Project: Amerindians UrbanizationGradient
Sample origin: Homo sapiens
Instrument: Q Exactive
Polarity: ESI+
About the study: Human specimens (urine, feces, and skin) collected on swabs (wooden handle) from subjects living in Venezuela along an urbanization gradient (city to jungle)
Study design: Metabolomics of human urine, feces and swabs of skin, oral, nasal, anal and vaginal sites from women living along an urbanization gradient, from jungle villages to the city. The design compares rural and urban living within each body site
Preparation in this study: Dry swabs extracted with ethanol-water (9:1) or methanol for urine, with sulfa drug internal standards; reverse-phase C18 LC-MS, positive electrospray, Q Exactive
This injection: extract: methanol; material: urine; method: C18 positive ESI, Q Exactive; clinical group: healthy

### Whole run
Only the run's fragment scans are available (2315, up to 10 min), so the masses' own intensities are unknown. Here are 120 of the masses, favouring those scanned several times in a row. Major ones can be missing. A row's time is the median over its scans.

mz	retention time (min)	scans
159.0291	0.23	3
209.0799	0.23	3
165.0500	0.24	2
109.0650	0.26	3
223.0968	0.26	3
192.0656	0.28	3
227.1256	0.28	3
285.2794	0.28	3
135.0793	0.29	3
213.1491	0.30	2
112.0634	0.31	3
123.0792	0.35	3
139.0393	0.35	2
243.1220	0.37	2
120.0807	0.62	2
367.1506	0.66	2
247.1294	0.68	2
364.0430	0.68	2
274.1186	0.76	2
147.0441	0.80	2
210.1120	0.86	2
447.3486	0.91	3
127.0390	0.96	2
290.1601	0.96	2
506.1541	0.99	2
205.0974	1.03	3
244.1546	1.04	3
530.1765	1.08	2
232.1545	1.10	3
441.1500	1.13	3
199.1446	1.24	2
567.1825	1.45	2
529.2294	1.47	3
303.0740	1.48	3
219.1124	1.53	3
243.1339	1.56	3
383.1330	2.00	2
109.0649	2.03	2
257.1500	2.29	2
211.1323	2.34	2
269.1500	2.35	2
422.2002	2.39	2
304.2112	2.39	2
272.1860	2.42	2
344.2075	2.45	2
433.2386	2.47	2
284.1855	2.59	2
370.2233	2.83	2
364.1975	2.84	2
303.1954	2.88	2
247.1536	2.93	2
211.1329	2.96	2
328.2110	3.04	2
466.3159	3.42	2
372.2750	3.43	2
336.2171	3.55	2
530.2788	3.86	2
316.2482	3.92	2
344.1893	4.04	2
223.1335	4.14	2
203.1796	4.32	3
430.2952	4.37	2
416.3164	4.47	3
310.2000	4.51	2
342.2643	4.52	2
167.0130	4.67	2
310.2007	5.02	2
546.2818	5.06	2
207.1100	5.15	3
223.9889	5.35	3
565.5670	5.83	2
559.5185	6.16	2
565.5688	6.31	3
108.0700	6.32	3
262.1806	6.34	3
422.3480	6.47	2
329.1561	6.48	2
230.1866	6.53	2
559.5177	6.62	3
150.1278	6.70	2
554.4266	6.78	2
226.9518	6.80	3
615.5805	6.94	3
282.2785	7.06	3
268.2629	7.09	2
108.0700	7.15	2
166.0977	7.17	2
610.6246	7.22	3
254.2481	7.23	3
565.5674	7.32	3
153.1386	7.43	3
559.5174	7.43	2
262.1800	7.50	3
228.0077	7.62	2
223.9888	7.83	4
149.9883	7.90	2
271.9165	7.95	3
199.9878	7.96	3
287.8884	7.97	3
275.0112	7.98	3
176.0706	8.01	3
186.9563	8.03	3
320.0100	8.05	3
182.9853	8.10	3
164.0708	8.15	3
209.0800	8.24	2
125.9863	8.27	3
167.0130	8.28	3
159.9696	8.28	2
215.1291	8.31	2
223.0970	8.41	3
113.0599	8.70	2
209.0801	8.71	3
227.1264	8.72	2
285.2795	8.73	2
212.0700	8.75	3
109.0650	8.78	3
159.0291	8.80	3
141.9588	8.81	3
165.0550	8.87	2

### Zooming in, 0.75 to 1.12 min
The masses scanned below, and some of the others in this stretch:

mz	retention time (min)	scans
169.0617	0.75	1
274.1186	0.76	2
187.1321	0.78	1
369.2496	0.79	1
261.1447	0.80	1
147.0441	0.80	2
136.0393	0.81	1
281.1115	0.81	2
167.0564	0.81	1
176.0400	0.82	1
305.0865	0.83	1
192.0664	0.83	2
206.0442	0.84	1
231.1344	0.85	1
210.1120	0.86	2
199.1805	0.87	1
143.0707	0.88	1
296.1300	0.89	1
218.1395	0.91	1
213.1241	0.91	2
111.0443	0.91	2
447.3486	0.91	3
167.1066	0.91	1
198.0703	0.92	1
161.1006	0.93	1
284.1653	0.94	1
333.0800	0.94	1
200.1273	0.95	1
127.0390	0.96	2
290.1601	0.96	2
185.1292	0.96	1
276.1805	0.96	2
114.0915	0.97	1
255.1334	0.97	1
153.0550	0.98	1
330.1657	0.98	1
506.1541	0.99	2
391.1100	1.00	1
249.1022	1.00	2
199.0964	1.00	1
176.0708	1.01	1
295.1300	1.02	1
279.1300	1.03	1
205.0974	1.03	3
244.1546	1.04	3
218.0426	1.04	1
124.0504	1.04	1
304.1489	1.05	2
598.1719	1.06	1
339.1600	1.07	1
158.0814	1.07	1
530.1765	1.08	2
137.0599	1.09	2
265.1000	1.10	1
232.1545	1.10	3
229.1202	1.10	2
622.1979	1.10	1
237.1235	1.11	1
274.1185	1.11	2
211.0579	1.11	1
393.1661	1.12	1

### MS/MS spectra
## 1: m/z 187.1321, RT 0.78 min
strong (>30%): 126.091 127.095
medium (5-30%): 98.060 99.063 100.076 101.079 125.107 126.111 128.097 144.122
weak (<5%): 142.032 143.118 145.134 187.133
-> Fragments with one fitting formula: 126.091 C7H12NO+, 125.107 C7H13N2+. No formula scored well. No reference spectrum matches.

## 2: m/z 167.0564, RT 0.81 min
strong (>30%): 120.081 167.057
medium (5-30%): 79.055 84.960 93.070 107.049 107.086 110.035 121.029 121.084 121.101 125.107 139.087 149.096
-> Ion formula C6H7N4O2+; adduct and structure open. Some main peaks are unassigned, so the spectrum may be mixed.

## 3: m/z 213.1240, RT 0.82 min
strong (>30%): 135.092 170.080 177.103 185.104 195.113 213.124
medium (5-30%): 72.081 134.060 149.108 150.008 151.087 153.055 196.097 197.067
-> Ion C10H17N2O3+, likely [M+H]+ of C10H16N2O3; structure open.
Peak assignments: 72.081: C4H10N+; 134.060: C8H8NO+; 135.092: C8H11N2+ (loss of C2H6O3); 149.108: C9H13N2+ (loss of CH2O2 + H2O); 151.087: C8H11N2O+ (loss of C2H6O2); 153.055: C8H9O3+ (loss of C2H8N2); 177.103: C10H13N2O+ (loss of 2 H2O); 195.113: C10H15N2O2+ (loss of H2O); 196.097: C10H14NO3+ (loss of NH3); 213.124: precursor

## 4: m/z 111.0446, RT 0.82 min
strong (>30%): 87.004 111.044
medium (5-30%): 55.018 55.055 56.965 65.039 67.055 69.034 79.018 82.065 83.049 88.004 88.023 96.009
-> Ion formula C6H7O2+; adduct and structure open.
Peak assignments: 55.018: C3H3O+ (loss of C3H4O); 55.055: C4H7+ (loss of C2O2); 65.039: C5H5+ (loss of CH2O2); 67.055: C5H7+ (loss of CO2); 69.034: C4H5O+ (loss of C2H2O); 79.018: C5H3O+ (loss of CH4O); 83.049: C5H7O+ (loss of CO); 111.044: precursor

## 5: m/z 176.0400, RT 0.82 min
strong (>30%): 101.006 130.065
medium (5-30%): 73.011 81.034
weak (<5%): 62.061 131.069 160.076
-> Fragments with one fitting formula: 130.065 C9H8N+. Often a marker: 130.065 (indole methylene); isomers are possible. No formula scored well. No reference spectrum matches.

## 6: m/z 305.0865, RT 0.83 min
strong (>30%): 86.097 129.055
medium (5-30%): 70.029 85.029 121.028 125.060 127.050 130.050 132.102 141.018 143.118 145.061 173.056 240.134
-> Losses from the precursor: C6H8O6 to 129.055. Fragments with one fitting formula: 173.056 C6H9N2O4+, 145.061 C5H9N2O3+, 130.050 C5H8NO3+, 129.055 C6H9O3+, 127.050 C5H7N2O2+, 125.060 C7H9O2+, 86.097 C5H12N+, 85.029 C4H5O2+, 70.029 C3H4NO+. Often a marker: 86.097 (leucine or isoleucine immonium); isomers are possible. No formula scored well. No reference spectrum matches.

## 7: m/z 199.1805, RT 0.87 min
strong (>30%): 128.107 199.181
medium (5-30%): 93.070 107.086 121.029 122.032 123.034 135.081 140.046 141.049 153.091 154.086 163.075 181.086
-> Ion formula probably C11H23N2O+.

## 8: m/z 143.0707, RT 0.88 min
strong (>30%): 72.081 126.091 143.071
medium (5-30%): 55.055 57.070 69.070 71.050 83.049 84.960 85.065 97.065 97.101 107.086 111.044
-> Ion formula probably C7H11O3+.
Peak assignments: 55.055: C4H7+ (loss of C3H4O3); 57.070: C4H9+ (loss of C3H2O3); 69.070: C5H9+ (loss of C2H2O3); 71.050: C4H7O+ (loss of C3H4O2); 83.049: C5H7O+ (loss of C2H4O2); 85.065: C5H9O+ (loss of C2H2O2); 97.065: C6H9O+ (loss of CH2O2); 111.044: C6H7O2+ (loss of CH4O); 143.071: precursor

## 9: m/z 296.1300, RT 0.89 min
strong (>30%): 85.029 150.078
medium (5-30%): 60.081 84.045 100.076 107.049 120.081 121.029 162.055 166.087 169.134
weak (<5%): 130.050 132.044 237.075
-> Fragments with one fitting formula: 150.078 C6H8N5+, 120.081 C8H10N+, 100.076 C5H10NO+, 85.029 C4H5O2+, 84.045 C4H6NO+, 60.081 C3H10N+. Often a marker: 120.081 (phenylalanine immonium), 85.029 (the acylcarnitine marker); isomers are possible. No formula scored well. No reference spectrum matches.

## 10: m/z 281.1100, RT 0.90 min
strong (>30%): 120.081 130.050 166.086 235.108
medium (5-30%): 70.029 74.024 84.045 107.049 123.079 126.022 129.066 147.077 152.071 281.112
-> Fragments with one fitting formula: 152.071 C8H10NO2+, 147.077 C5H11N2O3+, 130.050 C5H8NO3+, 129.066 C5H9N2O2+, 120.081 C8H10N+, 107.049 C7H7O+, 84.045 C4H6NO+, 74.024 C2H4NO2+, 70.029 C3H4NO+. Often a marker: 120.081 (phenylalanine immonium); isomers are possible. No formula scored well. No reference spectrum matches.

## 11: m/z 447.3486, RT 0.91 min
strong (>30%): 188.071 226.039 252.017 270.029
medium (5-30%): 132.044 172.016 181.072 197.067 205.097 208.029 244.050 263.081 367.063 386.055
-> Ion formula probably C28H47O4+. A better scan would help confirm this. Some main peaks are unassigned, so the spectrum may be mixed.

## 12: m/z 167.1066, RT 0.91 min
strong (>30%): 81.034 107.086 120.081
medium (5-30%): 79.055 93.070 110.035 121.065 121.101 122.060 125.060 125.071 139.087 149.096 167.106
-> Losses from the precursor: H2O to 149.096, CH2O2 to 121.101, C2H6O to 121.065, C2H4O2 to 107.086. Fragments with one fitting formula: 149.096 C10H13O+, 125.071 C6H9N2O+, 125.060 C7H9O2+, 121.101 C9H13+, 121.065 C8H9O+, 120.081 C8H10N+, 110.035 C4H4N3O+, 107.086 C8H11+, 93.070 C7H9+, 81.034 C5H5O+, 79.055 C6H7+. Often a marker: 120.081 (phenylalanine immonium); isomers are possible. No formula scored well. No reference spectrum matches.

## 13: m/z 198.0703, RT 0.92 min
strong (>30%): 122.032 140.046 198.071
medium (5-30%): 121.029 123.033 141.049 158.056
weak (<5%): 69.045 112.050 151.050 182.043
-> Ion C7H9N4O3+, likely [M+H]+ of C7H8N4O3; structure open. Class: Imidazopyrimidines. The selected precursor is its M+1 isotope peak.

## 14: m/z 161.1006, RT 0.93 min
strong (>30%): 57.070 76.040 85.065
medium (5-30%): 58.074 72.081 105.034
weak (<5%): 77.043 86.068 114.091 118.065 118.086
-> Ion C7H14NO3+, likely [M+H]+ of C7H13NO3; structure open. Class: Carboxylic acids and derivatives. The selected precursor is its M+1 isotope peak.

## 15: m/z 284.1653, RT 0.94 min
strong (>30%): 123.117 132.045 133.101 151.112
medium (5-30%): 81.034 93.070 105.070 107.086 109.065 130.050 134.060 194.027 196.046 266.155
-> Ion C18H22NO2+, likely [M+H]+ of C18H21NO2; structure open.
Peak assignments: 81.034: C5H5O+; 93.070: C7H9+; 105.070: C8H9+; 107.086: C8H11+; 109.065: C7H9O+; 123.117: C9H15+; 132.045: C8H6NO+; 133.101: C10H13+; 134.060: C8H8NO+; 151.112: C10H15O+; 266.155: C18H20NO+ (loss of H2O)

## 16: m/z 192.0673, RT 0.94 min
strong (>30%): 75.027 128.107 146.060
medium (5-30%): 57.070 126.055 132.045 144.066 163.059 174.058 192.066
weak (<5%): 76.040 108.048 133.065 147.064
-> Ion C10H10NO3+, likely [M+H]+ of C10H9NO3; structure open. Some main peaks are unassigned, so the spectrum may be mixed.

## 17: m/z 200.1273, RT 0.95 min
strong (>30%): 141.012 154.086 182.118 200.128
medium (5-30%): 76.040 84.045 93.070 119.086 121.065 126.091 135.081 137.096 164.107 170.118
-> Ion formula probably C10H18NO3+. A better scan would help confirm this.
Peak assignments: 76.040: C2H6NO2+; 84.045: C4H6NO+; 93.070: C7H9+; 119.086: C9H11+; 121.065: C8H9O+; 126.091: C7H12NO+ (loss of C3H6O2); 135.081: C9H11O+; 137.096: C9H13O+ (loss of CH5NO2); 154.086: C8H12NO2+ (loss of C2H6O); 164.107: C10H14NO+ (loss of 2 H2O); 170.118: C9H16NO2+ (loss of CH2O); 182.118: C10H16NO2+ (loss of H2O); 200.128: precursor

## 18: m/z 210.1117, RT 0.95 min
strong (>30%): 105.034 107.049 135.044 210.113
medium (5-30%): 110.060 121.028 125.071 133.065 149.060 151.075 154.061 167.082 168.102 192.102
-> Ion C11H16NO3+, likely [M+H]+ of C11H15NO3; structure open.
Peak assignments: 105.034: C7H5O+; 107.049: C7H7O+; 110.060: C6H8NO+; 121.028: C7H5O2+ (loss of C4H11NO); 133.065: C9H9O+ (loss of C2H7NO2); 135.044: C8H7O2+ (loss of C3H9NO); 149.060: C9H9O2+ (loss of C2H7NO); 151.075: C9H11O2+ (loss of C2H5NO); 168.102: C9H14NO2+ (loss of C2H2O); 192.102: C11H14NO2+ (loss of H2O); 210.113: precursor

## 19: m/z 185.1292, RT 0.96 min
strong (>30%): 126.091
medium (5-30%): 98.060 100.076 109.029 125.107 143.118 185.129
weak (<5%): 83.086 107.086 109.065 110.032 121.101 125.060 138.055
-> Ion C9H17N2O2+, likely [M+H]+ of C9H16N2O2; structure open.
Possible structures for C9H16N2O2 [M+H]+ (probability): N-[3-(2-oxopyrrolidin-1-yl)propyl]acetamide, CC(=O)NCCCN1CCCC1=O: 35%; none of these: 65%
Peak assignments: 83.086: C6H11+; 98.060: C5H8NO+ (loss of C4H9NO); 100.076: C5H10NO+ (loss of C4H7NO); 109.065: C7H9O+ (loss of C2H8N2O); 125.107: C7H13N2+ (loss of C2H4O2); 126.091: C7H12NO+ (loss of C2H5NO); 143.118: C7H15N2O+ (loss of C2H2O); 185.129: precursor

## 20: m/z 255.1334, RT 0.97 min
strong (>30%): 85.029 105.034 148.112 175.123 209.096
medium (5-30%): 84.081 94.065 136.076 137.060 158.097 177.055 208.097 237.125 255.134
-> Ion C12H19N2O4+, likely [M+H]+ of C12H18N2O4; structure open.
Possible structures for C12H18N2O4 [M+H]+ (probability): pyrraline, NC(CCCCn1c(C=O)ccc1CO)C(=O)O: 24%; none of these: 76%
Peak assignments: 84.081: C5H10N+; 85.029: C4H5O2+; 94.065: C6H8N+; 105.034: C7H5O+; 136.076: C8H10NO+; 137.060: C8H9O2+; 148.112: C10H14N+; 158.097: C11H12N+; 175.123: C11H15N2+ (loss of CH4O4); 177.055: C10H9O3+; 208.097: C11H14NO3+ (loss of CH5NO); 255.134: precursor

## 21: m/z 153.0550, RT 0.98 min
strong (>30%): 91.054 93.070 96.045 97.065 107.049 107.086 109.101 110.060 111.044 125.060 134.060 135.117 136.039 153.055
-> Ion formula C8H9O3+; adduct and structure open. A better scan would help confirm this.
Peak assignments: 91.054: C7H7+ (loss of CH2O3); 97.065: C6H9O+ (loss of C2O2); 107.049: C7H7O+ (loss of CH2O2); 111.044: C6H7O2+ (loss of C2H2O); 125.060: C7H9O2+ (loss of CO); 153.055: precursor

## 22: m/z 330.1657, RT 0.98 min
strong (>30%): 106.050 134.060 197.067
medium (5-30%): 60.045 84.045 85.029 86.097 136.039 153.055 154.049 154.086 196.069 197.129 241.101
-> Ion formula probably C14H24N3O6+.
Peak assignments: 60.045: C2H6NO+; 84.045: C4H6NO+; 85.029: C4H5O2+; 86.097: C5H12N+; 106.050: C3H8NO3+; 134.060: C8H8NO+; 136.039: C7H6NO2+; 153.055: C8H9O3+; 154.049: C7H8NO3+; 154.086: C8H12NO2+; 197.129: C10H17N2O2+

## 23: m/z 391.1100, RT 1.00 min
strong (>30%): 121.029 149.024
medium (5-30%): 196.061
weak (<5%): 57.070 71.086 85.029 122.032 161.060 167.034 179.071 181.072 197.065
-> Formula candidates: C13H19N4O10+ 0.45. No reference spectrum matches.

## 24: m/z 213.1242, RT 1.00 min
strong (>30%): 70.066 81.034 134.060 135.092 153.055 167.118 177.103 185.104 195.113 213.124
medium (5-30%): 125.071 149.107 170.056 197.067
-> Ion C10H17N2O3+, likely [M+H]+ of C10H16N2O3; structure open. A better scan would help confirm this.
Peak assignments: 70.066: C4H8N+; 81.034: C5H5O+; 125.071: C6H9N2O+ (loss of C4H8O2); 134.060: C8H8NO+; 135.092: C8H11N2+ (loss of C2H6O3); 149.107: C9H13N2+ (loss of CH2O2 + H2O); 153.055: C8H9O3+ (loss of C2H8N2); 167.118: C9H15N2O+ (loss of CH2O2); 177.103: C10H13N2O+ (loss of 2 H2O); 195.113: C10H15N2O2+ (loss of H2O); 213.124: precursor

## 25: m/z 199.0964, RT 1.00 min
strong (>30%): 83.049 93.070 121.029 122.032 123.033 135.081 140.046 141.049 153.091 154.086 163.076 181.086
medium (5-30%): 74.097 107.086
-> Ion formula probably C10H15O4+.
Peak assignments: 83.049: C5H7O+; 93.070: C7H9+; 107.086: C8H11+ (loss of C2H4O4); 121.029: C7H5O2+; 135.081: C9H11O+ (loss of CH2O2 + H2O); 140.046: C7H8O3+•; 153.091: C9H13O2+ (loss of CH2O2); 163.076: C10H11O2+ (loss of 2 H2O); 181.086: C10H13O3+ (loss of H2O)

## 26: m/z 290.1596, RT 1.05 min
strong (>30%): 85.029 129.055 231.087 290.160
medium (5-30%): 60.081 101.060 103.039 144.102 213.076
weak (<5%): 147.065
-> Tentatively the lipid CAR 6:1;O2 (C13H23NO6, [M+H]+).
Peak assignments: 60.081: C3H10N+; 85.029: C4H5O2+; 101.060: C5H9O2+; 103.039: C4H7O3+; 129.055: C6H9O3+; 144.102: C7H14NO2+; 213.076: C10H13O5+; 231.087: C10H15O6+ (loss of C3H9N); 290.160: precursor

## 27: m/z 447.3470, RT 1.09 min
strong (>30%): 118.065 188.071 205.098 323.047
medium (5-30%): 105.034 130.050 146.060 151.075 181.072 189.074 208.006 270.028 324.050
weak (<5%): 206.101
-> Ion formula probably C28H47O4+. A better scan would help confirm this. Some main peaks are unassigned, so the spectrum may be mixed.

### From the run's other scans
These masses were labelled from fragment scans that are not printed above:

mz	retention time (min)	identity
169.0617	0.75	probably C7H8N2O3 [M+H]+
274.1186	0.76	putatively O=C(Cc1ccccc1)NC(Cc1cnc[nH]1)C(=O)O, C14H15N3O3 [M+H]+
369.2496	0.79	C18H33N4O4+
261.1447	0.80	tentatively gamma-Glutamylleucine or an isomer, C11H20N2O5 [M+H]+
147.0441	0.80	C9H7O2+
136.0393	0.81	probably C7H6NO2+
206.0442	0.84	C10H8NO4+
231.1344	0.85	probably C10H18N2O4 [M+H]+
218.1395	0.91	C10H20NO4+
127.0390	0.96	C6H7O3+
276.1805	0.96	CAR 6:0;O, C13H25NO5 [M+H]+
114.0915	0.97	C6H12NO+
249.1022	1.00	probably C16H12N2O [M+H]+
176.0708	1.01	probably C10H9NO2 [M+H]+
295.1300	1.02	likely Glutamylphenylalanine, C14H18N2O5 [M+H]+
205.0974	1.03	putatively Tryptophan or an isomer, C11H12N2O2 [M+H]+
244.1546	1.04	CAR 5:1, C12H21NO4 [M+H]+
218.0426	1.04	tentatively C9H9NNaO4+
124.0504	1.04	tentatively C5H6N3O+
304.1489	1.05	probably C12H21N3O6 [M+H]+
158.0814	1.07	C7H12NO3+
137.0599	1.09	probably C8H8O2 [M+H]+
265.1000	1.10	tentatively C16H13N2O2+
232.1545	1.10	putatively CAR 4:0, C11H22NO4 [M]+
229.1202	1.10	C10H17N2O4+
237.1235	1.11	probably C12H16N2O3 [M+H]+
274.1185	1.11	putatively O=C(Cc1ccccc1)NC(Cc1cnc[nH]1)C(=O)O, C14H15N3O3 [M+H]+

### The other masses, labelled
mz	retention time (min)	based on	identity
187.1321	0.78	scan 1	unknown
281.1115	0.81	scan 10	unknown
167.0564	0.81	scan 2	probably C6H7N4O2+ (the spectrum may be mixed)
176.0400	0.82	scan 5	unknown
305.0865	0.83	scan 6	unknown
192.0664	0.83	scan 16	probably C10H9NO3 [M+H]+ (the spectrum may be mixed)
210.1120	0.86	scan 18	probably C11H15NO3 [M+H]+
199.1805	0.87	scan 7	tentatively C11H23N2O+
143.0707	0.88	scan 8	tentatively C7H11O3+
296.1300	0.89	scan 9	unknown
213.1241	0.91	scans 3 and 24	probably C10H16N2O3 [M+H]+
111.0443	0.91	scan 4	C6H7O2+
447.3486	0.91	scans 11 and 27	tentatively C28H47O4+ (the spectrum may be mixed)
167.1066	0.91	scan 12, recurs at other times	unknown (perhaps background, or a peak's tail)
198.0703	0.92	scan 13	perhaps an isotope peak of C7H9N4O3+
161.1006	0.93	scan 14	perhaps an isotope peak of C7H14NO3+
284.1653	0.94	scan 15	probably C18H21NO2 [M+H]+
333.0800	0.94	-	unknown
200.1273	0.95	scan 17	tentatively C10H18NO3+
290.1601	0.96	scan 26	tentatively CAR 6:1;O2, C13H23NO6 [M+H]+
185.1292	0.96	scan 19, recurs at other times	probably C9H16N2O2 [M+H]+ (perhaps background, or a peak's tail)
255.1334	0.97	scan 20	probably C12H18N2O4 [M+H]+
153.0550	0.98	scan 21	probably C8H9O3+
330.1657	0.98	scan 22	tentatively C14H24N3O6+
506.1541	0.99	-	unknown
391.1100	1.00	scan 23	unknown
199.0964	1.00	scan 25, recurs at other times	tentatively C10H15O4+ (perhaps background, or a peak's tail)
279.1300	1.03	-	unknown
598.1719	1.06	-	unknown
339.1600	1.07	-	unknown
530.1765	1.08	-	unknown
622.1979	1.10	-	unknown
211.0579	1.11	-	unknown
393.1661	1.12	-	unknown